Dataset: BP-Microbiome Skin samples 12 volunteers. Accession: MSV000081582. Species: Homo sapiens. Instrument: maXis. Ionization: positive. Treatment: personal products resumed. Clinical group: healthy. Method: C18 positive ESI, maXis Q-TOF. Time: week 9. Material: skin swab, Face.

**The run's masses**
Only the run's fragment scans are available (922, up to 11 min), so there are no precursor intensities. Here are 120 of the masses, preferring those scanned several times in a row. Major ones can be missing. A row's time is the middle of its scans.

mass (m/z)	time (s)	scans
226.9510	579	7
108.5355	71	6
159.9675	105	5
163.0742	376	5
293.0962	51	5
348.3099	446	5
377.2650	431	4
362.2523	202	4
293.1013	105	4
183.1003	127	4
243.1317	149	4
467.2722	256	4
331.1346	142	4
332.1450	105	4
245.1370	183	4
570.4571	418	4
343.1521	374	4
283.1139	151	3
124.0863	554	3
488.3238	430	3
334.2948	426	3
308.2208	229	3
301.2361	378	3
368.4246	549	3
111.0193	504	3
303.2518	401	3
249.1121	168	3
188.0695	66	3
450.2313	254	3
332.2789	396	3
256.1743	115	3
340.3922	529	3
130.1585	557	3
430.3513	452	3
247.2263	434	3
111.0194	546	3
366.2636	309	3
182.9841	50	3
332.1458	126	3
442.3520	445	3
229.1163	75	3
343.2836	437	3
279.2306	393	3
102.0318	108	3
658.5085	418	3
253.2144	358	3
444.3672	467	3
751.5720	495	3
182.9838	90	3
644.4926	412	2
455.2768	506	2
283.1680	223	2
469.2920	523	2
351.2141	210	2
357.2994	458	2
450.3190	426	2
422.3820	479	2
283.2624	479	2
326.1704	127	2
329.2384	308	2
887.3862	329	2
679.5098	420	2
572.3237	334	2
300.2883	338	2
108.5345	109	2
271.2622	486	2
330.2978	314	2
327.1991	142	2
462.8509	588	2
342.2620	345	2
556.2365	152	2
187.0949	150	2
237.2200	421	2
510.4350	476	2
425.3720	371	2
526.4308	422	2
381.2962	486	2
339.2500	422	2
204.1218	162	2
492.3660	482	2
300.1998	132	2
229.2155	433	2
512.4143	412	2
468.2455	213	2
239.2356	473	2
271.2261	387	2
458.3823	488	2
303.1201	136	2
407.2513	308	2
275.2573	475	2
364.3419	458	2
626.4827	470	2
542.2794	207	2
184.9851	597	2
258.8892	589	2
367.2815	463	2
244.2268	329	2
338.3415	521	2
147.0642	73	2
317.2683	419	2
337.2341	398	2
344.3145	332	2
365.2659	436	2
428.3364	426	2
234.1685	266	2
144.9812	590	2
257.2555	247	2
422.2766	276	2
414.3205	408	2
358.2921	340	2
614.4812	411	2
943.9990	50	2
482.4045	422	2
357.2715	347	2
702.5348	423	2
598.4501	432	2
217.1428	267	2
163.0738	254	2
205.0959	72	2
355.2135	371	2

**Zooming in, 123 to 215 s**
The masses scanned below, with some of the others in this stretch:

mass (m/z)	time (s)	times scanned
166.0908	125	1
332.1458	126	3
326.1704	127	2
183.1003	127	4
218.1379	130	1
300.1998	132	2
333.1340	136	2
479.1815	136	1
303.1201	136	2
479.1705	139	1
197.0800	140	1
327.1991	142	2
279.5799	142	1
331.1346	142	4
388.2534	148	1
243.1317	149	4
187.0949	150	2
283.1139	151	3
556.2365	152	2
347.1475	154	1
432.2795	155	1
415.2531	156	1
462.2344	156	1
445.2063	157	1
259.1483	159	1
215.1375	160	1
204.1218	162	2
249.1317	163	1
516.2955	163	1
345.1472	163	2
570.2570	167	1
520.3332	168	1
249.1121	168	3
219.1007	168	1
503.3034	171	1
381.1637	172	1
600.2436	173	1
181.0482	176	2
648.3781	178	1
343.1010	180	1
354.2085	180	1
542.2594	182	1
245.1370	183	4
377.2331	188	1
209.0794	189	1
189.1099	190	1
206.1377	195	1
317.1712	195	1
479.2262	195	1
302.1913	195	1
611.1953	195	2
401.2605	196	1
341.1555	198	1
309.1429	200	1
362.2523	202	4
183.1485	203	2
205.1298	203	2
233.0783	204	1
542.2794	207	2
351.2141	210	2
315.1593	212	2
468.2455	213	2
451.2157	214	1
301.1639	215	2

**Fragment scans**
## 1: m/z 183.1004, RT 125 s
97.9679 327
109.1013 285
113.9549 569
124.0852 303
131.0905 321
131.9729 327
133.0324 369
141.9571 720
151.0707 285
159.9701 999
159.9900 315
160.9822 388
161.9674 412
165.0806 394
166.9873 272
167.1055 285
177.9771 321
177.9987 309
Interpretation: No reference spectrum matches. No confident formula. Fragments with one fitting formula: 109.1013 C8H13+.

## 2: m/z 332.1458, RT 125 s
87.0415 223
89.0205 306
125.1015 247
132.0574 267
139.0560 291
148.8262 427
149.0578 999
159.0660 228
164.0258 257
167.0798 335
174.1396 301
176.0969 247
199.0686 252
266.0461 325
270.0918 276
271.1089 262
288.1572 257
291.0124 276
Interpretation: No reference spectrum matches. No confident formula. Mass differences fit CO2 to 288.1572.

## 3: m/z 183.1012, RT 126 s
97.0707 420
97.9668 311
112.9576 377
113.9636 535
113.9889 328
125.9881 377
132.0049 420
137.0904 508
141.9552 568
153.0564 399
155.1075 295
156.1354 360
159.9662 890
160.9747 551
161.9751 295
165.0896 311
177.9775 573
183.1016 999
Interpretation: Ion formula probably C10H15O3+. Some main peaks are unassigned, so the spectrum may be mixed.

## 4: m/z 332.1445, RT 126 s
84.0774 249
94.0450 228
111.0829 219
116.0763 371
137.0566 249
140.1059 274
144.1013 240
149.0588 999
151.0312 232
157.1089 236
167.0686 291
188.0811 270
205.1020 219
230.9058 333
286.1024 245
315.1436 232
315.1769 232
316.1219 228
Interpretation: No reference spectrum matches. No confident formula. Mass differences fit C2H6O to 286.1024.

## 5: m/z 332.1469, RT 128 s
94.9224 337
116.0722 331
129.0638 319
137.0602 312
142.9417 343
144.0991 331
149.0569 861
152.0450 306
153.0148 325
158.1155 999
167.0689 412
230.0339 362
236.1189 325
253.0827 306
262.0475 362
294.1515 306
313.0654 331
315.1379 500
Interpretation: Ion formula probably C18H22NO5+. This scan alone may not settle the call. Some main peaks are unassigned, so the spectrum may be mixed.

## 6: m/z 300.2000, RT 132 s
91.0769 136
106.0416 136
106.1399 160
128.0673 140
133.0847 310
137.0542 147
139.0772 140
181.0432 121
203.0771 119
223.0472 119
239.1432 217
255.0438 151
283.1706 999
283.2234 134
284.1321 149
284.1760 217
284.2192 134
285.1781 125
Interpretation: Ion formula probably C12H30NO7+. This scan alone may not settle the call. Some main peaks are unassigned, so the spectrum may be mixed.

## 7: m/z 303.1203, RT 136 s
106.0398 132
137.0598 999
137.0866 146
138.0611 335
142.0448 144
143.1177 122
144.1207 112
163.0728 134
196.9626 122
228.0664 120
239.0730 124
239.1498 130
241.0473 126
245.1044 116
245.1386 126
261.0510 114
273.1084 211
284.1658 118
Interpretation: Ion formula probably C15H20NaO5+. Some main peaks are unassigned, so the spectrum may be mixed.

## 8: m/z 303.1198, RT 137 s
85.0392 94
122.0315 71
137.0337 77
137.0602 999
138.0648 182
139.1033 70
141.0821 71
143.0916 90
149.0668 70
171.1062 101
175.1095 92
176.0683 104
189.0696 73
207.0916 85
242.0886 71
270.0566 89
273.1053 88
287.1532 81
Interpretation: Likely formula C17H18O5 ([M+H]+, ion C17H19O5+). This scan alone may not settle the call.
Peak assignments: 137.0602 C8H9O2+ | 189.0696 C15H9+

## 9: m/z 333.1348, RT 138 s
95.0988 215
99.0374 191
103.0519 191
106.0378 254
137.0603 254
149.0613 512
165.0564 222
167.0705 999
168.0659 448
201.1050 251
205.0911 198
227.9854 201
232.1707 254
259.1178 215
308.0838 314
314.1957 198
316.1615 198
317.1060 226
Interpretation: Ion formula probably C18H21O6+. This scan alone may not settle the call. Some main peaks are unassigned, so the spectrum may be mixed.

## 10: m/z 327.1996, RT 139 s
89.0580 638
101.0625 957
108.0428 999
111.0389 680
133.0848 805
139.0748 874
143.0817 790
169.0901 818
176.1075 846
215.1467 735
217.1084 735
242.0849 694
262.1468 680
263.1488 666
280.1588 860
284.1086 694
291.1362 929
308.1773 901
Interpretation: Ion formula probably C14H31O8+. This scan alone may not settle the call. Some main peaks are unassigned, so the spectrum may be mixed.

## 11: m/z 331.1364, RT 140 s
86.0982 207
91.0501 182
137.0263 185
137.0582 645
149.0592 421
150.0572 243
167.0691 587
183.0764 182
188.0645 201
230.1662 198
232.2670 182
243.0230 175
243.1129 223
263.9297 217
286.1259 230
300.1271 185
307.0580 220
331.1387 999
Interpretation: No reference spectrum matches. No confident formula.

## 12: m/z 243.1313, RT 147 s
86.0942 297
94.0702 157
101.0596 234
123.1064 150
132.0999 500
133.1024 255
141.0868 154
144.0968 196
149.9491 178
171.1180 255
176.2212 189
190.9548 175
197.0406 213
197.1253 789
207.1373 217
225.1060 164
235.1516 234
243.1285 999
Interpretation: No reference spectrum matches. No confident formula. Mass differences fit CH2O2 to 197.1253.

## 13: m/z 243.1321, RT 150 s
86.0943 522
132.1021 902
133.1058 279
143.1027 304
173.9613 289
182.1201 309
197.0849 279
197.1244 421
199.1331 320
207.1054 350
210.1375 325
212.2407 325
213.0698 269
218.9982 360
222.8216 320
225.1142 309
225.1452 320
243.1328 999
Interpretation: Ion formula probably C11H19N2O4+. This scan alone may not settle the call. Some main peaks are unassigned, so the spectrum may be mixed.

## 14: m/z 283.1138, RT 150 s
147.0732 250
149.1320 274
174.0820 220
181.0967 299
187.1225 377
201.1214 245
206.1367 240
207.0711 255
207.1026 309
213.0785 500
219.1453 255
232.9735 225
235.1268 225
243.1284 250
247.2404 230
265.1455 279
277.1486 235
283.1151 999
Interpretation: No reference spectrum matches. No confident formula.

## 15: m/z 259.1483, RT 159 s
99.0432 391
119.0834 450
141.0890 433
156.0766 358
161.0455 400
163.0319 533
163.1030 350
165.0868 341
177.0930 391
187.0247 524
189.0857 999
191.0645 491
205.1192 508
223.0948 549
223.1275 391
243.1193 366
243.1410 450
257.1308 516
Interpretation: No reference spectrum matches. No confident formula. Mass differences fit 2 H2O to 223.1275.

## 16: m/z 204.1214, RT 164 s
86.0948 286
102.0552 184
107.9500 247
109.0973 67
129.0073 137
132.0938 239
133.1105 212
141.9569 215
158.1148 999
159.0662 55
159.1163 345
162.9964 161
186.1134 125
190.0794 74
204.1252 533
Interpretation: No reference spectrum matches. No confident formula. Mass differences fit CH2O2 to 158.1148. Fragments with one fitting formula: 102.0552 C4H8NO2+.

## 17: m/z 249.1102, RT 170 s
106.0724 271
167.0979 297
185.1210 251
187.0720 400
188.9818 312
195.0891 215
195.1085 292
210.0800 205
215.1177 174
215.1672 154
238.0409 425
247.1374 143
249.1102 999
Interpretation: Ion formula probably C14H17O4+. This scan alone may not settle the call. Some main peaks are unassigned, so the spectrum may be mixed.

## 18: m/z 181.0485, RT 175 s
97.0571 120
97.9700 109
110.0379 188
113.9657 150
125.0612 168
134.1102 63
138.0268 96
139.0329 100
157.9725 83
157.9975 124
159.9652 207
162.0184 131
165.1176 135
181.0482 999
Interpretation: Ion formula probably C9H9O4+. This scan alone may not settle the call. Some main peaks are unassigned, so the spectrum may be mixed.

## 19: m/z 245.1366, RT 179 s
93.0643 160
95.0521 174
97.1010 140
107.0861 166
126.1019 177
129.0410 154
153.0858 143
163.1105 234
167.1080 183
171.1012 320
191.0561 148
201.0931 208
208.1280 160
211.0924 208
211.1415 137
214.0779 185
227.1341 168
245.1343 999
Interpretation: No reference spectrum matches. No confident formula. Fragments with one fitting formula: 107.0861 C8H11+, 97.1010 C7H13+.

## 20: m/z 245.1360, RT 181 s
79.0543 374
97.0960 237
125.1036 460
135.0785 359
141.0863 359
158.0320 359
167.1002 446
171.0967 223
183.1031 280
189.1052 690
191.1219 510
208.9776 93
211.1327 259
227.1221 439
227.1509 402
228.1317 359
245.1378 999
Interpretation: Ion formula probably C12H21O5+. This scan alone may not settle the call. Some main peaks are unassigned, so the spectrum may be mixed.

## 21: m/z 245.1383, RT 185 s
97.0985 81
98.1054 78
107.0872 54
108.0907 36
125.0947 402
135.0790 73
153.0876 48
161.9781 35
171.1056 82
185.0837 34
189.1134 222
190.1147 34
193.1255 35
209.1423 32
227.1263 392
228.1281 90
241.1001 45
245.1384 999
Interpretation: Ion formula probably C12H21O5+. This scan alone may not settle the call.
Peak assignments: 125.0947 C8H13O+ | 135.0790 C9H11O+ | 189.1134 C9H17O4+ loss of C3H4O | 227.1263 C12H19O4+ loss of H2O | 245.1384 precursor

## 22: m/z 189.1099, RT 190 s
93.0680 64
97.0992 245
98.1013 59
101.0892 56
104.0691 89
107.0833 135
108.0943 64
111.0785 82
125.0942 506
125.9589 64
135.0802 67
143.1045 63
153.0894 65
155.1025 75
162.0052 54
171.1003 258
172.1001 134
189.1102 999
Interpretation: [M+H]+ of C9H16O4; best candidate, uncertain: Azelaic acid, O=C(O)CCCCCCCC(=O)O.

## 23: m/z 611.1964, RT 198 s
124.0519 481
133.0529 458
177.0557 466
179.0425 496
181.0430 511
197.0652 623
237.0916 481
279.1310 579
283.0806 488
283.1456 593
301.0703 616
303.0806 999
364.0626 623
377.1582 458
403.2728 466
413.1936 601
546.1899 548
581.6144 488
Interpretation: [M+H]+ of C28H34O15; probably Hesperidin, COc1ccc(C2CC(=O)c3c(O)cc(OC4OC(COC5OC(C)C(O)C(O)C5O)C(O)C(O)C4O)cc3O2)cc1O or a near isomer.

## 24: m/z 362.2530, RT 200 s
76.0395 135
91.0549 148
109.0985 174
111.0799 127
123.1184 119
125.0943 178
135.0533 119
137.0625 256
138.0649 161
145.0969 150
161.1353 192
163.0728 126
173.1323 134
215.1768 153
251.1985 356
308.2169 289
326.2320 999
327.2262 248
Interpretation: Ion formula probably C18H36NO6+. This scan alone may not settle the call.
Peak assignments: 76.0395 C2H6NO2+ | 91.0549 C7H7+ | 111.0799 C7H11O+ | 173.1323 C13H17+ | 251.1985 C16H27O2+ | 326.2320 C18H32NO4+ loss of 2 H2O

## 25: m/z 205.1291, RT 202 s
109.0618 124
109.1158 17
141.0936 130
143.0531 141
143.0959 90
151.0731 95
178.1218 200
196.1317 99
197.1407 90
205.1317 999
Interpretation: Ion formula probably C10H18N2NaO+. This scan alone may not settle the call.

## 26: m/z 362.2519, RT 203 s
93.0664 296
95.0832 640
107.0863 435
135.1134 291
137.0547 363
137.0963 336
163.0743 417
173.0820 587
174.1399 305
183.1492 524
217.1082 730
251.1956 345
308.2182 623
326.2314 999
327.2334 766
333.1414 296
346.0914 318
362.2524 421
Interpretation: Ion formula probably C18H36NO6+. This scan alone may not settle the call. Some main peaks are unassigned, so the spectrum may be mixed.

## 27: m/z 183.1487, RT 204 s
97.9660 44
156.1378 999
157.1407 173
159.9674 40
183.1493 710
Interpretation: Likely formula C10H18N2O ([M+H]+, ion C10H19N2O+). This scan alone may not settle the call.
Peak assignments: 156.1378 C9H18NO+ loss of HCN | 183.1493 precursor

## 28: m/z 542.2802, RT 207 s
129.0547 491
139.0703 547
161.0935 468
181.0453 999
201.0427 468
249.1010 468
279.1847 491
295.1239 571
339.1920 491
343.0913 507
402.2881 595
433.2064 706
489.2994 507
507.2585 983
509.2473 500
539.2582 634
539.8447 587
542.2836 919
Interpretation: Ion formula C23H44NO13+; adduct and structure open. Class: Glycerolipids. This scan alone may not settle the call.
Peak assignments: 129.0547 C6H9O3+ | 402.2881 C21H40NO6+ | 433.2064 C20H33O10+ | 542.2836 precursor

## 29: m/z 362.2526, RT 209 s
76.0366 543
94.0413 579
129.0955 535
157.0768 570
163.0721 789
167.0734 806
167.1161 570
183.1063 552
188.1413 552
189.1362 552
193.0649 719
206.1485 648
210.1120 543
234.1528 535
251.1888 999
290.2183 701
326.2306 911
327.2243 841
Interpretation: Ion formula probably C18H36NO6+. This scan alone may not settle the call. Some main peaks are unassigned, so the spectrum may be mixed.

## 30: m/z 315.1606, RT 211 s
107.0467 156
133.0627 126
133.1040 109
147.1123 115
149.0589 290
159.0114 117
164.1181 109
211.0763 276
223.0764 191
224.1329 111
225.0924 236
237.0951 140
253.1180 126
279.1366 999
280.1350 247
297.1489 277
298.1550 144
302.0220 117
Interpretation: Ion formula probably C19H23O4+.
Peak assignments: 149.0589 C9H9O2+ | 211.0763 C14H11O2+ | 225.0924 C15H13O2+ loss of C4H10O2 | 279.1366 C19H19O2+ loss of 2 H2O | 297.1489 C19H21O3+ loss of H2O

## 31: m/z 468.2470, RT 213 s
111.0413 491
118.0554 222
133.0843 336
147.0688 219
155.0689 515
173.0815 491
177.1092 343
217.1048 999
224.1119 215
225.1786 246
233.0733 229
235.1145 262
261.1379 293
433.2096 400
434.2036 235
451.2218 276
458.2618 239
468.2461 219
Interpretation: Ion formula C20H38NO11+; adduct and structure open. This scan alone may not settle the call. Some main peaks are unassigned, so the spectrum may be mixed.

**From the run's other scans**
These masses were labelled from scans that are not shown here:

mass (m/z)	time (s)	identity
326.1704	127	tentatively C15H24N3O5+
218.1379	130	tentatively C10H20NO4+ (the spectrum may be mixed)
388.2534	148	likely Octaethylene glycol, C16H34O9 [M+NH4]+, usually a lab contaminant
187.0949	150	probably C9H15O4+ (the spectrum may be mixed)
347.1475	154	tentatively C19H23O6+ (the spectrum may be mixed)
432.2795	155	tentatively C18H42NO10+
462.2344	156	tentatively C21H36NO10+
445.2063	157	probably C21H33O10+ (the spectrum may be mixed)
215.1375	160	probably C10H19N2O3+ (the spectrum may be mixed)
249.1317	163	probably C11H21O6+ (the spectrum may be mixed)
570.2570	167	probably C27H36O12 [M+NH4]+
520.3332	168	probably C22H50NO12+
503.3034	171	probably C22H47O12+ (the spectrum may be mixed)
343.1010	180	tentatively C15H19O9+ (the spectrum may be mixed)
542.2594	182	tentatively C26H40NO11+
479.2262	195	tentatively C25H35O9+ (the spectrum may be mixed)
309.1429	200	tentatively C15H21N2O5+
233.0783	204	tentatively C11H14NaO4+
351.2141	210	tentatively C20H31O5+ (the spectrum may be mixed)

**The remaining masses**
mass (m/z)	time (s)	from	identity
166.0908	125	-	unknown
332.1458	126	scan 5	tentatively C18H22NO5+ (the spectrum may be mixed)
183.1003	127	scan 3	tentatively C10H15O3+ (the spectrum may be mixed)
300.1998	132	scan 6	tentatively C12H30NO7+ (the spectrum may be mixed)
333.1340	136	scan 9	tentatively C18H21O6+ (the spectrum may be mixed)
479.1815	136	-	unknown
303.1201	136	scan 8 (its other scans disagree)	probably C17H18O5 [M+H]+
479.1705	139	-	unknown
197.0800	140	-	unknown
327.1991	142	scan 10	tentatively C14H31O8+ (the spectrum may be mixed)
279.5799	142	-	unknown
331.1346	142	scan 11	unknown
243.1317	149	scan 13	tentatively C11H19N2O4+ (the spectrum may be mixed)
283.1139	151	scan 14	unknown
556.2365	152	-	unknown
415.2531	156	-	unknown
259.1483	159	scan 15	unknown
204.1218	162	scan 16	unknown
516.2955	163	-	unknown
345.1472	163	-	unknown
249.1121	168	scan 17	tentatively C14H17O4+ (the spectrum may be mixed)
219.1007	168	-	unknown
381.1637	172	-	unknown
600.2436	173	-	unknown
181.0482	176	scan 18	tentatively C9H9O4+ (the spectrum may be mixed)
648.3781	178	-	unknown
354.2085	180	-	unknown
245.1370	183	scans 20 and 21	tentatively C12H21O5+ (the spectrum may be mixed)
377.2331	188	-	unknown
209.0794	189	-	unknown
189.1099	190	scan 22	tentatively Azelaic acid, C9H16O4 [M+H]+
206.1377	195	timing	probably [M+NH4]+ of the molecule that gives 189.1099 (tentatively Azelaic acid)
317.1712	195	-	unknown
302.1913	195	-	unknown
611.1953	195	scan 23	likely Hesperidin or an isomer, C28H34O15 [M+H]+
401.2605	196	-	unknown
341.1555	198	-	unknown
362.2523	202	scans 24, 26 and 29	tentatively C18H36NO6+
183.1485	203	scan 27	probably C10H18N2O [M+H]+
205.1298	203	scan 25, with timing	probably [M+Na]+ of the molecule that gives 183.1485 (C10H18N2O)
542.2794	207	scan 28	probably C23H44NO13+
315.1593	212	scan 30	tentatively C19H23O4+
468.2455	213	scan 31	probably C20H38NO11+ (the spectrum may be mixed)
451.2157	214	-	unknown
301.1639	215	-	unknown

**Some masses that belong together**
- At 190 s, 2 masses probably come from one molecule, tentatively Azelaic acid (C9H16O4): 189.1099 [M+H]+ and 206.1377 [M+NH4]+.
- At 203 s, 2 masses probably come from one molecule, C10H18N2O: 183.1485 [M+H]+ and 205.1298 [M+Na]+.